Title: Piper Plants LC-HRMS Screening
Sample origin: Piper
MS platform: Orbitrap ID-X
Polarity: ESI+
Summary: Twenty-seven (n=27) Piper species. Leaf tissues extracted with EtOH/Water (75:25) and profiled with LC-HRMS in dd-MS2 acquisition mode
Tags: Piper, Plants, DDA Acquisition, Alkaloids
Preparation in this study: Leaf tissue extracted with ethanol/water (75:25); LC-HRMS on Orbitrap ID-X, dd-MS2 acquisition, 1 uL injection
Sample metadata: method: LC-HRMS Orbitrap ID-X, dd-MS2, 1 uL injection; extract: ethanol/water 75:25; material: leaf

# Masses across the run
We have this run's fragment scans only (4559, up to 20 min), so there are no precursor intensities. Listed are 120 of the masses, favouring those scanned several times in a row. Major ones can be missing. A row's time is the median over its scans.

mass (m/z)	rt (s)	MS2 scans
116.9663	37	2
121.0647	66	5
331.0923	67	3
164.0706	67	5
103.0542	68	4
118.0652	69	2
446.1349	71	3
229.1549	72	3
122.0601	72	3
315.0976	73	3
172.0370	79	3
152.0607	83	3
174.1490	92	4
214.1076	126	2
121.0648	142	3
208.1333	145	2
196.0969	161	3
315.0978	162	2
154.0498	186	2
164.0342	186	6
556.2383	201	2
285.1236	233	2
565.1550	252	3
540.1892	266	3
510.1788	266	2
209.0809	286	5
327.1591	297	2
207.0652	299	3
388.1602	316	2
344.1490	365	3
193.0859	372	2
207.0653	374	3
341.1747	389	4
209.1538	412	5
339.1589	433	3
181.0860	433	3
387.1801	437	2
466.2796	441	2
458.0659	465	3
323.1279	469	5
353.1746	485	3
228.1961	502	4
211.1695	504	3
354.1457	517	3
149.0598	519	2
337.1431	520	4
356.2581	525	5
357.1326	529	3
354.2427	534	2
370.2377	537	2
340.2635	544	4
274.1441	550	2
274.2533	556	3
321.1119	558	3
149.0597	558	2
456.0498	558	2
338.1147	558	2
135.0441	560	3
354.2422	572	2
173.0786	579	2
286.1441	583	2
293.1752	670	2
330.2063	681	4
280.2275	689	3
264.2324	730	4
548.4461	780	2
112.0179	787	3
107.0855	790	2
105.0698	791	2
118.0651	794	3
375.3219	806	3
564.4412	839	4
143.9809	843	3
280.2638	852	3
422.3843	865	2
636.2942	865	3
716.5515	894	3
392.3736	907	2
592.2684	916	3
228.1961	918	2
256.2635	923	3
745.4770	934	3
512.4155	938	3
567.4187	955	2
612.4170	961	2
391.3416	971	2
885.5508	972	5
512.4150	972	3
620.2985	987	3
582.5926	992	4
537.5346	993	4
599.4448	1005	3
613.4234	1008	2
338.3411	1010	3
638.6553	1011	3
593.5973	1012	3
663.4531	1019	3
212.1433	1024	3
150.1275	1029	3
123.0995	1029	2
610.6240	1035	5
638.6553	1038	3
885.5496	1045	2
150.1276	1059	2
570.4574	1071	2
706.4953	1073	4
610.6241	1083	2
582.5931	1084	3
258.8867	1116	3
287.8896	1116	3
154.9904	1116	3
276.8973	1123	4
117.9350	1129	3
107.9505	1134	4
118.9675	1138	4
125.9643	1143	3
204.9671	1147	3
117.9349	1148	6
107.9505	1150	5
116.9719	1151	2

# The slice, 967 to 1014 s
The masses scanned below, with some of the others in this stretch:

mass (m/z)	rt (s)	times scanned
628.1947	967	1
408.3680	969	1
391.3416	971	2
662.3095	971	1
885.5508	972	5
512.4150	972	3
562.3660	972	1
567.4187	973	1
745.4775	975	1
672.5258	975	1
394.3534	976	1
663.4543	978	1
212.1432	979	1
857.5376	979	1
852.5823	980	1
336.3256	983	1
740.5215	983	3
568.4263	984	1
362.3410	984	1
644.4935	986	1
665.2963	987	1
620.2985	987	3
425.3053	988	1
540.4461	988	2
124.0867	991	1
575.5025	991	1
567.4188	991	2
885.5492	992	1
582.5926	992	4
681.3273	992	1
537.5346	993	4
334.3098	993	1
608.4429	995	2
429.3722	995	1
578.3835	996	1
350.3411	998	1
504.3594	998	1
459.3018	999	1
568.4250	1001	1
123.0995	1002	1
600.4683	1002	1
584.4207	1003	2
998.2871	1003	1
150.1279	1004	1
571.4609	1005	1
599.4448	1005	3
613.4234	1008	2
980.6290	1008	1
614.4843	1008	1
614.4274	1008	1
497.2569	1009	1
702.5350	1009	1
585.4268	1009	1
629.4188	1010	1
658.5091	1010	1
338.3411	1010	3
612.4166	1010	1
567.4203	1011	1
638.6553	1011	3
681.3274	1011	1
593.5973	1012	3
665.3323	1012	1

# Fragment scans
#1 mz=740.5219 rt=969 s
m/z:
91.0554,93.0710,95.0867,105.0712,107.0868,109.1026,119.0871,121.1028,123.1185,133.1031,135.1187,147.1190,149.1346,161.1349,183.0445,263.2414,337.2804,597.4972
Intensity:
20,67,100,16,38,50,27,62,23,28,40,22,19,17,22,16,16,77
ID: Composition C41H75NO8P+; not identified further.

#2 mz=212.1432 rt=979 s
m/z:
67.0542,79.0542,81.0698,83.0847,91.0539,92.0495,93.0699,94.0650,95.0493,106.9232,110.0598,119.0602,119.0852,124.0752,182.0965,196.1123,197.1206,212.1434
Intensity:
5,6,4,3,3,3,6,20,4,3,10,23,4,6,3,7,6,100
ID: Best ion formula, uncertain: C15H18N+. Confidence 0.70.
Fragment ions: 67.0542 = C5H7+; 79.0542 = C6H7+; 81.0698 = C6H9+; 83.0847 = C6H11+; 91.0539 = C7H7+; 92.0495 = C6H6N+; 93.0699 = C7H9+; 94.0650 = C6H8N+; 119.0852 = C9H11+ (C6H7N lost); 182.0965 = C13H12N+ (C2H6 lost); 196.1123 = C14H14N+ (CH4 lost); 212.1434 = C15H18N+ (precursor)

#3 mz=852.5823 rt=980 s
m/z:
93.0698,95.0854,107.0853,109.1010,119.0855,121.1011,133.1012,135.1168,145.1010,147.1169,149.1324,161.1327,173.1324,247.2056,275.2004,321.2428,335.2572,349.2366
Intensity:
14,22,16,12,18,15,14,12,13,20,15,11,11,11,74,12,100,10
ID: Low-mass fragments fit 173.1324 C13H17+, 161.1327 C12H17+, 149.1324 C11H17+, 147.1169 C11H15+, 145.1010 C11H13+, 135.1168 C10H15+, 133.1012 C10H13+, 121.1011 C9H13+, 119.0855 C9H11+, 109.1010 C8H13+, 107.0853 C8H11+, 95.0854 C7H11+, 93.0698 C7H9+.

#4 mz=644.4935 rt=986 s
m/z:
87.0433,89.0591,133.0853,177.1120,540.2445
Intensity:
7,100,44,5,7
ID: C32H70NO11+; most likely C32H66O11 as [M+NH4]+. No structure assigned. Confidence 0.87. Class: Organooxygen compounds.
Structure candidates for C32H66O11 [M+NH4]+, most likely first: CCCCCCCCCCCCOCCOCCOCCOCCOCCOCCOCCOCCOCCOCCO: 24%; CC(C)CC(C)CC(CC(C)C)OCCOCCOCCOCCOCCOCCOCCOCCOCCOCCO: 6%; CCCCCCCCCCC(C)OCCOCCOCCOCCOCCOCCOCCOCCOCCOCCO (in silico): 4%; something else: 66%
Fragment ions: 87.0433 = C4H7O2+; 89.0591 = C4H9O2+; 133.0853 = C6H13O3+; 177.1120 = C8H17O4+

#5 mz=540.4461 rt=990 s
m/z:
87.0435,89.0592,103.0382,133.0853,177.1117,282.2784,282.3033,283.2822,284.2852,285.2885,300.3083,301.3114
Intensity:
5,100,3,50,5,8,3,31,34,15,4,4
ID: Tentatively CCCCCCCCCCCCCCOCCOCCOCCOCCOCCOCCOCCO or a related isomer (C28H58O8, [M+NH4]+). A better scan would help confirm this. Confidence 0.51.
Fragment ions: 87.0435 = C4H7O2+; 282.2784 = C18H36NO+

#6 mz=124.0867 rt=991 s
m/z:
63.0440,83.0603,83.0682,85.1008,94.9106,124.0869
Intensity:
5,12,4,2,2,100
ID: Composition C6H10N3+; not identified further.

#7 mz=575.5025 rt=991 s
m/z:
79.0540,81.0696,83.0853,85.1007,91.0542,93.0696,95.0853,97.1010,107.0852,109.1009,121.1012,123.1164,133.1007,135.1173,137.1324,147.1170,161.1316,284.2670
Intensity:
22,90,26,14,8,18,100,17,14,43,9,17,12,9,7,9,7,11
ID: Best ion formula, uncertain: C37H67O4+. This spectrum alone may not be enough to confirm it. Confidence 0.73.
Fragment ions: 79.0540 = C6H7+; 81.0696 = C6H9+; 83.0853 = C6H11+; 85.1007 = C6H13+; 91.0542 = C7H7+; 93.0696 = C7H9+; 95.0853 = C7H11+; 97.1010 = C7H13+; 107.0852 = C8H11+; 109.1009 = C8H13+; 121.1012 = C9H13+; 123.1164 = C9H15+; 133.1007 = C10H13+; 135.1173 = C10H15+; 137.1324 = C10H17+; 147.1170 = C11H15+; 161.1316 = C12H17+

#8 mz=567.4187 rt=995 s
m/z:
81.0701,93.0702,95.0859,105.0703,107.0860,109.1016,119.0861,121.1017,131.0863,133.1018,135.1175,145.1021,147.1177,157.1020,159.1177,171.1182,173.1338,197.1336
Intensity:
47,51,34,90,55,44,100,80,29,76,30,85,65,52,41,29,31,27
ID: Best ion formula, uncertain: C40H55O2+. This spectrum alone may not be enough to confirm it. Confidence 0.67.
Fragment ions: 81.0701 = C6H9+; 93.0702 = C7H9+; 95.0859 = C7H11+; 105.0703 = C8H9+; 107.0860 = C8H11+; 109.1016 = C8H13+; 119.0861 = C9H11+; 121.1017 = C9H13+; 133.1018 = C10H13+; 135.1175 = C10H15+

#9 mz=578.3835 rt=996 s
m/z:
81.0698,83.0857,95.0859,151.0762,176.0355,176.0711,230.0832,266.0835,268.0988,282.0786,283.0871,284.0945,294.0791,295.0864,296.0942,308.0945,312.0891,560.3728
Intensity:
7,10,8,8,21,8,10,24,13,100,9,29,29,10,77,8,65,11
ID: Losses from the precursor: H2O to 560.3728. Low-mass fragments fit 95.0859 C7H11+, 83.0857 C6H11+, 81.0698 C6H9+.

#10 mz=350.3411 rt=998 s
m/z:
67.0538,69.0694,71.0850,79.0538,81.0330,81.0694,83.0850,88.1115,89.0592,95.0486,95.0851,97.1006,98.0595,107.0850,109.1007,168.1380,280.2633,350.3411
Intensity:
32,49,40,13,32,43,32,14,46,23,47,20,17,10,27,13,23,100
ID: Tentatively the lipid FA 18:1 amide of piperidine (C23H43NO, [M+H]+). This spectrum alone may not be enough to confirm it. Confidence 0.51.
Fragment ions: 67.0538 = C5H7+; 69.0694 = C5H9+; 71.0850 = C5H11+; 79.0538 = C6H7+; 81.0330 = C5H5O+; 81.0694 = C6H9+; 83.0850 = C6H11+; 88.1115 = C5H14N+; 95.0486 = C6H7O+; 95.0851 = C7H11+; 97.1006 = C7H13+; 98.0595 = C5H8NO+; 107.0850 = C8H11+; 109.1007 = C8H13+; 168.1380 = C10H18NO+; 280.2633 = C18H34NO+ (C5H10 lost); 350.3411 = C23H44NO+ (precursor)

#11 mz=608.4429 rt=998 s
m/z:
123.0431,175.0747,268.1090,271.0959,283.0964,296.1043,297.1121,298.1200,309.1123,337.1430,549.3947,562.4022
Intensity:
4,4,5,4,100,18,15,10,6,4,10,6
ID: Formula candidates: C37H58N3O4+, score 0.13.

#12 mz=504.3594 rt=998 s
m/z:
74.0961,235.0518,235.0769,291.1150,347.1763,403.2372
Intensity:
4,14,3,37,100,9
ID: Formula candidates: C30H51NO3P+, score 0.12.

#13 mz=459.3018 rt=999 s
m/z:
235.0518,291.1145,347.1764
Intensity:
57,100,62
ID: C28H44O3P+; most likely C28H43O3P as [M+H]+. No structure assigned. Confidence 0.90. Class: Benzene and substituted derivatives.
Structure candidates for C28H43O3P [M+H]+, most likely first: bis(2,4-ditert-butylphenyl) hydrogen phosphite, CC(C)(C)c1ccc(OP(O)Oc2ccc(C(C)(C)C)cc2C(C)(C)C)c(C(C)(C)C)c1: 49%; bis(3,5-ditert-butylphenyl) hydrogen phosphite, CC(C)(C)c1cc(OP(O)Oc2cc(C(C)(C)C)cc(C(C)(C)C)c2)cc(C(C)(C)C)c1: 3%; bis(3,4-ditert-butylphenyl) hydrogen phosphite, CC(C)(C)c1ccc(OP(O)Oc2ccc(C(C)(C)C)c(C(C)(C)C)c2)cc1C(C)(C)C: 3%; something else: 45%
Fragment ions: 235.0518 = C12H12O3P+; 291.1145 = C16H20O3P+; 347.1764 = C20H28O3P+

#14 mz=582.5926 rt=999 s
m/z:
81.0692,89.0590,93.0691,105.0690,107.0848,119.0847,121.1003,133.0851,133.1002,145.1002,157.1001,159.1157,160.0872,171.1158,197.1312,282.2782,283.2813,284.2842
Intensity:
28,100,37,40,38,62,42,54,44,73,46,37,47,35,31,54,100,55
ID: Best ion formula, uncertain: C36H76N3O2+. A better scan would help confirm this. Confidence 0.76.
Fragment ions: 81.0692 = C6H9+; 93.0691 = C7H9+; 105.0690 = C8H9+; 107.0848 = C8H11+; 119.0847 = C9H11+; 121.1003 = C9H13+; 133.1002 = C10H13+; 145.1002 = C11H13+; 157.1001 = C12H13+; 159.1157 = C12H15+; 171.1158 = C13H15+; 282.2782 = C18H36NO+

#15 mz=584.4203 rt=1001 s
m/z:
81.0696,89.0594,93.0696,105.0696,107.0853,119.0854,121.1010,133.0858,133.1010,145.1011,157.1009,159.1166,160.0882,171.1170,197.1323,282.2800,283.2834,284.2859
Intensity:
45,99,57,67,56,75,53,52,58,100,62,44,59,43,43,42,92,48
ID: Low-mass fragments fit 171.1170 C13H15+, 159.1166 C12H15+, 157.1009 C12H13+, 145.1011 C11H13+, 133.1010 C10H13+, 133.0858 C6H13O3+, 121.1010 C9H13+, 119.0854 C9H11+, 107.0853 C8H11+, 105.0696 C8H9+, 93.0696 C7H9+, 89.0594 C4H9O2+, 81.0696 C6H9+. Possible markers: 133.0858 (polyethylene glycol unit), 89.0594 (polyethylene glycol unit).

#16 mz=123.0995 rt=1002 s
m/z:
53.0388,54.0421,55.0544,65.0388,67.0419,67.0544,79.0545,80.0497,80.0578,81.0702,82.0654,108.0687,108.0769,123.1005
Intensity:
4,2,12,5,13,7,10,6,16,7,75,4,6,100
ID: Unassigned.

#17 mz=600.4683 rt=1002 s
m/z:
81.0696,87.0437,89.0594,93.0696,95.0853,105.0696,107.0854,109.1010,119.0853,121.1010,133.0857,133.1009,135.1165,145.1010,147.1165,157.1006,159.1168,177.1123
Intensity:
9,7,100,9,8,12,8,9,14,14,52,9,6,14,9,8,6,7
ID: Likely Polidocanol, CCCCCCCCCCCCOCCOCCOCCOCCOCCOCCOCCOCCOCCO or a close isomer (C30H62O10, [M+NH4]+). A better scan would help confirm this. Confidence 0.72.
Fragment ions: 81.0696 = C6H9+; 87.0437 = C4H7O2+; 89.0594 = C4H9O2+; 93.0696 = C7H9+; 95.0853 = C7H11+; 105.0696 = C8H9+; 107.0854 = C8H11+; 109.1010 = C8H13+; 119.0853 = C9H11+; 121.1010 = C9H13+; 133.0857 = C6H13O3+; 133.1009 = C10H13+; 135.1165 = C10H15+; 145.1010 = C11H13+; 147.1165 = C11H15+; 157.1006 = C12H13+; 159.1168 = C12H15+; 177.1123 = C8H17O4+

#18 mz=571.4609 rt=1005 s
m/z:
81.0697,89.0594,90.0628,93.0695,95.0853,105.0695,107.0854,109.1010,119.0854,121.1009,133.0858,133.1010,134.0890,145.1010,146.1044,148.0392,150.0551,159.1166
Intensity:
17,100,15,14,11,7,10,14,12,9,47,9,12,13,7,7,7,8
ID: Low-mass fragments fit 159.1166 C12H15+, 145.1010 C11H13+, 133.1010 C10H13+, 133.0858 C6H13O3+, 121.1009 C9H13+, 119.0854 C9H11+, 109.1010 C8H13+, 107.0854 C8H11+, 105.0695 C8H9+, 95.0853 C7H11+, 93.0695 C7H9+, 89.0594 C4H9O2+, 81.0697 C6H9+. Possible markers: 133.0858 (polyethylene glycol unit), 89.0594 (polyethylene glycol unit).

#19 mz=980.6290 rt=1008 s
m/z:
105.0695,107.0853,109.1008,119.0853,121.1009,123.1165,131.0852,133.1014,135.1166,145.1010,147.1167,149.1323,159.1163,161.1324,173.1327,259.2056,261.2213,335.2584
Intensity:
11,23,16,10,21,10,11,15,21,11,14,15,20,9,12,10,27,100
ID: Low-mass fragments fit 173.1327 C13H17+, 161.1324 C12H17+, 159.1163 C12H15+, 149.1323 C11H17+, 147.1167 C11H15+, 145.1010 C11H13+, 135.1166 C10H15+, 133.1014 C10H13+, 131.0852 C10H11+, 123.1165 C9H15+, 121.1009 C9H13+, 119.0853 C9H11+, 109.1008 C8H13+, 107.0853 C8H11+, 105.0695 C8H9+.

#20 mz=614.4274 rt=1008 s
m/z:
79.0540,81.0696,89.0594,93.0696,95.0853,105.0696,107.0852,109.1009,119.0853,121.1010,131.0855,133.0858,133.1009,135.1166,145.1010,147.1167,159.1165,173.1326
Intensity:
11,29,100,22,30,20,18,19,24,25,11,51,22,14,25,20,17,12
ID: Best ion formula, uncertain: C41H57O4+. What was isolated is the M+1 isotope of that ion. Confidence 0.67.

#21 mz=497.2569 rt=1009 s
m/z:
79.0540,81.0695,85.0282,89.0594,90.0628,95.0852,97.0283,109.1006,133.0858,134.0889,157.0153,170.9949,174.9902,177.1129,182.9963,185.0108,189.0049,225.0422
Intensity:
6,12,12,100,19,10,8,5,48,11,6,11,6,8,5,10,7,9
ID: Low-mass fragments fit 133.0858 C6H13O3+, 97.0283 C5H5O2+, 95.0852 C7H11+, 89.0594 C4H9O2+, 85.0282 C4H5O2+, 81.0695 C6H9+, 79.0540 C6H7+. Possible markers: 133.0858 (polyethylene glycol unit), 89.0594 (polyethylene glycol unit).

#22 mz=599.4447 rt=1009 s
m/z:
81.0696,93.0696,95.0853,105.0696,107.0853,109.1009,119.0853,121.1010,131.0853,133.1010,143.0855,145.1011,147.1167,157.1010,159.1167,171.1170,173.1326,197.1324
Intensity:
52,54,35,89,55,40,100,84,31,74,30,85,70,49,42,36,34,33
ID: Formula candidates: C41H59O3+, score 0.51; C34H64O6P+, score 0.21. Top candidate: [M+H]+ of C41H58O3. Assuming C41H59O3+: peaks explained: 197.1324 C15H17+, 173.1326 C13H17+, 171.1170 C13H15+, 159.1167 C12H15+, 157.1010 C12H13+, 147.1167 C11H15+, 145.1011 C11H13+, 143.0855 C11H11+, 133.1010 C10H13+, 131.0853 C10H11+, 121.1010 C9H13+, 119.0853 C9H11+, 109.1009 C8H13+, 107.0853 C8H11+, 105.0696 C8H9+, 95.0853 C7H11+, 93.0696 C7H9+, 81.0696 C6H9+.

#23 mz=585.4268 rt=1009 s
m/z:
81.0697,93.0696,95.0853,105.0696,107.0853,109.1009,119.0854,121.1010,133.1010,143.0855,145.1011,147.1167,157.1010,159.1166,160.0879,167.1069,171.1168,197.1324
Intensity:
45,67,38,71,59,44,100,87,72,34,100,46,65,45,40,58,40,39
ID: Likely Antheraxanthin, CC(C=CC=C(C)C=CC1=C(C)CC(O)CC1(C)C)=CC=CC=C(C)C=CC=C(C)C=CC12OC1(C)CC(O)CC2(C)C or a close isomer (C40H56O3, [M+H]+). Confidence 0.82. Class: Prenol lipids.
Structure candidates for C40H56O3 [M+H]+, most likely first: Antheraxanthin, CC(C=CC=C(C)C=CC1=C(C)CC(O)CC1(C)C)=CC=CC=C(C)C=CC=C(C)C=CC12OC1(C)CC(O)CC2(C)C: 26%; Flavoxanthin, CC(C=CC=C(C)C=CC1C(C)=CC(O)CC1(C)C)=CC=CC=C(C)C=CC=C(C)C1C=C2C(C)(C)CC(O)CC2(C)O1: 14%; CC(C=CC=C(C)C=CC1C(C)=CC(O)CC1(C)C)=CC=CC=C(C)C=CC=C(C)C=CC1(O)C(C)=CC(O)CC1(C)C: 7%; something else: 53%
Fragment ions: 81.0697 = C6H9+; 93.0696 = C7H9+; 95.0853 = C7H11+; 105.0696 = C8H9+; 107.0853 = C8H11+; 109.1009 = C8H13+; 119.0854 = C9H11+; 121.1010 = C9H13+; 133.1010 = C10H13+; 143.0855 = C11H11+; 145.1011 = C11H13+; 147.1167 = C11H15+; 157.1010 = C12H13+; 159.1166 = C12H15+; 160.0879 = C11H12O+•; 167.1069 = C10H15O2+; 171.1168 = C13H15+; 197.1324 = C15H17+

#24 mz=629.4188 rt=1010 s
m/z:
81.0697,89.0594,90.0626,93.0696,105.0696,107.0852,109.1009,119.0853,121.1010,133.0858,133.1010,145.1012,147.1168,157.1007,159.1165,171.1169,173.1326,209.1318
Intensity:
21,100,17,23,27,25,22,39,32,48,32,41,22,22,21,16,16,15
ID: Low-mass fragments fit 173.1326 C13H17+, 171.1169 C13H15+, 159.1165 C12H15+, 157.1007 C12H13+, 147.1168 C11H15+, 145.1012 C11H13+, 133.1010 C10H13+, 133.0858 C6H13O3+, 121.1010 C9H13+, 119.0853 C9H11+, 109.1009 C8H13+, 107.0852 C8H11+, 105.0696 C8H9+, 93.0696 C7H9+, 89.0594 C4H9O2+, 81.0697 C6H9+. Possible markers: 133.0858 (polyethylene glycol unit), 89.0594 (polyethylene glycol unit). Formula candidates: C34H62O8P+, score 0.27.

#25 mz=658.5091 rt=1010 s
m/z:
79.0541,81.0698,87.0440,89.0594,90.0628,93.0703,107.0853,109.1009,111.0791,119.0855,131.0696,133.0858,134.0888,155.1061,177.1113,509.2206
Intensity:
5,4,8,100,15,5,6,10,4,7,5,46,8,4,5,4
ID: C33H72NO11+; most likely C33H68O11 as [M+NH4]+. No structure assigned. Confidence 0.74. Class: Organooxygen compounds.
Structure candidates for C33H68O11 [M+NH4]+, most likely first: C13-Alcohol-10-ethoxylate, CCCCCCCCCCCCCOCCOCCOCCOCCOCCOCCOCCOCCOCCOCCO: 22%; CCCCCCCCCCCC(C)OCCOCCOCCOCCOCCOCCOCCOCCOCCOCCO: 20%; CC(C)CCCCCCCCCCOCCOCCOCCOCCOCCOCCOCCOCCOCCOCCO: 5%; something else: 53%
Fragment ions: 79.0541 = C6H7+; 81.0698 = C6H9+; 87.0440 = C4H7O2+; 89.0594 = C4H9O2+; 93.0703 = C7H9+; 107.0853 = C8H11+; 109.1009 = C8H13+; 119.0855 = C9H11+; 131.0696 = C6H11O3+; 133.0858 = C6H13O3+; 155.1061 = C9H15O2+; 177.1113 = C8H17O4+

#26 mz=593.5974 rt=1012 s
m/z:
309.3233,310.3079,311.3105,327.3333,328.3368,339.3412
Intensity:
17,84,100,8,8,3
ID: Composition C38H77N2O2+; not identified further. A better scan would help confirm this. Much of the strong signal is not assigned to this ion.

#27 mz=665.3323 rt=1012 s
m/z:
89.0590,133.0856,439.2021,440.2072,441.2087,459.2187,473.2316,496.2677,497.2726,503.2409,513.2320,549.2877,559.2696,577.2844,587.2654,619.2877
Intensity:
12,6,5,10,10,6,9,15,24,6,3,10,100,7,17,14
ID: C39H45N4O6+; most likely C39H44N4O6 as [M+H]+. No structure assigned. Confidence 0.77. Class: Tetrapyrroles and derivatives. A better scan would help confirm this.
Fragment ions: 439.2021 = C28H27N2O3+; 440.2072 = C25H30NO6+; 496.2677 = C29H38NO6+; 503.2409 = C31H35O6+; 559.2696 = C35H35N4O3+; 587.2654 = C36H35N4O4+

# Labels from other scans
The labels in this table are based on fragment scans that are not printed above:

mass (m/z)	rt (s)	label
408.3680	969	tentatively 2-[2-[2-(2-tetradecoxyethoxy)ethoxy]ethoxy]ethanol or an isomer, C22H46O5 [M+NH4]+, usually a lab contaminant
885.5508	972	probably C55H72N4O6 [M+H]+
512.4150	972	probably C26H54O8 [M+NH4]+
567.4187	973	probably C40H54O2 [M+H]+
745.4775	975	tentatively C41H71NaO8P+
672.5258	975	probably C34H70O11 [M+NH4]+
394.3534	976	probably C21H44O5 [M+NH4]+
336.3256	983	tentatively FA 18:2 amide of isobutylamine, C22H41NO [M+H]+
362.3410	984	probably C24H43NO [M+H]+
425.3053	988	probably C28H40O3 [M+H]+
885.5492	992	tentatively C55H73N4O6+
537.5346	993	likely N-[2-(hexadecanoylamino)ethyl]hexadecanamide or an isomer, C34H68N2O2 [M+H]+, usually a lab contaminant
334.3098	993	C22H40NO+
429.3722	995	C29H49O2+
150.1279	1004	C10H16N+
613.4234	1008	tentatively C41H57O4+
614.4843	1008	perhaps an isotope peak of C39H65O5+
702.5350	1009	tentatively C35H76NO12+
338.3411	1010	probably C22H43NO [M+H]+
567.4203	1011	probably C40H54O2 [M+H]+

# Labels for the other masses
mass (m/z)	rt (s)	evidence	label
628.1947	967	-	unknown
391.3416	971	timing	probably [M+H]+ of the molecule that gives 408.3680 (C22H46O5), usually a lab contaminant
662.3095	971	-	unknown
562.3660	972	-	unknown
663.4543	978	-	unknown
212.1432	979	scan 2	tentatively C15H18N+
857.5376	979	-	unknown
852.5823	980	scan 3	unknown
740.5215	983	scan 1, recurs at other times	probably C41H75NO8P+ (perhaps background, or a peak's tail)
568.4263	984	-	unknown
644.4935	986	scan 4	probably C32H66O11 [M+NH4]+
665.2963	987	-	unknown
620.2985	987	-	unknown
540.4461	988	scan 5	tentatively CCCCCCCCCCCCCCOCCOCCOCCOCCOCCOCCOCCO or an isomer, C28H58O8 [M+NH4]+, usually a lab contaminant
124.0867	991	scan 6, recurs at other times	probably C6H10N3+ (perhaps background, or a peak's tail)
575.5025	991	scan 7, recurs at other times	tentatively C37H67O4+ (perhaps background, or a peak's tail)
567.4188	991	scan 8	tentatively C40H55O2+
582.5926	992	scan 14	tentatively C36H76N3O2+
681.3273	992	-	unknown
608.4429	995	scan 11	unknown
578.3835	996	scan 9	unknown
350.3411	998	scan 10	tentatively FA 18:1 amide of piperidine, C23H43NO [M+H]+
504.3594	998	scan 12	unknown
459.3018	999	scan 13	probably C28H43O3P [M+H]+
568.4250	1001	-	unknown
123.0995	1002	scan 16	unknown
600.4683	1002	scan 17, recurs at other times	likely Polidocanol or an isomer, C30H62O10 [M+NH4]+, usually a lab contaminant (perhaps background, or a peak's tail)
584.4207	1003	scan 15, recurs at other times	unknown (perhaps background, or a peak's tail)
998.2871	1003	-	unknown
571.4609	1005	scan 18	unknown
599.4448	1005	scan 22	unknown
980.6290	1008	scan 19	unknown
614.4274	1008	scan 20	perhaps an isotope peak of C41H57O4+
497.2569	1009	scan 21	unknown
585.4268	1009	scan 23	likely Antheraxanthin or an isomer, C40H56O3 [M+H]+
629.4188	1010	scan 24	unknown
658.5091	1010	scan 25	probably C33H68O11 [M+NH4]+
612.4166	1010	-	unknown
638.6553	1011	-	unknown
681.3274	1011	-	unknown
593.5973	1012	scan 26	probably C38H77N2O2+ (the spectrum may be mixed)
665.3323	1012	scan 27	probably C39H44N4O6 [M+H]+

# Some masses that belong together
- At 969 s, 2 masses probably come from one molecule, tentatively 2-[2-[2-(2-tetradecoxyethoxy)ethoxy]ethoxy]ethanol or an isomer (C22H46O5), usually a lab contaminant: 408.3680 [M+NH4]+ and 391.3416 [M+H]+.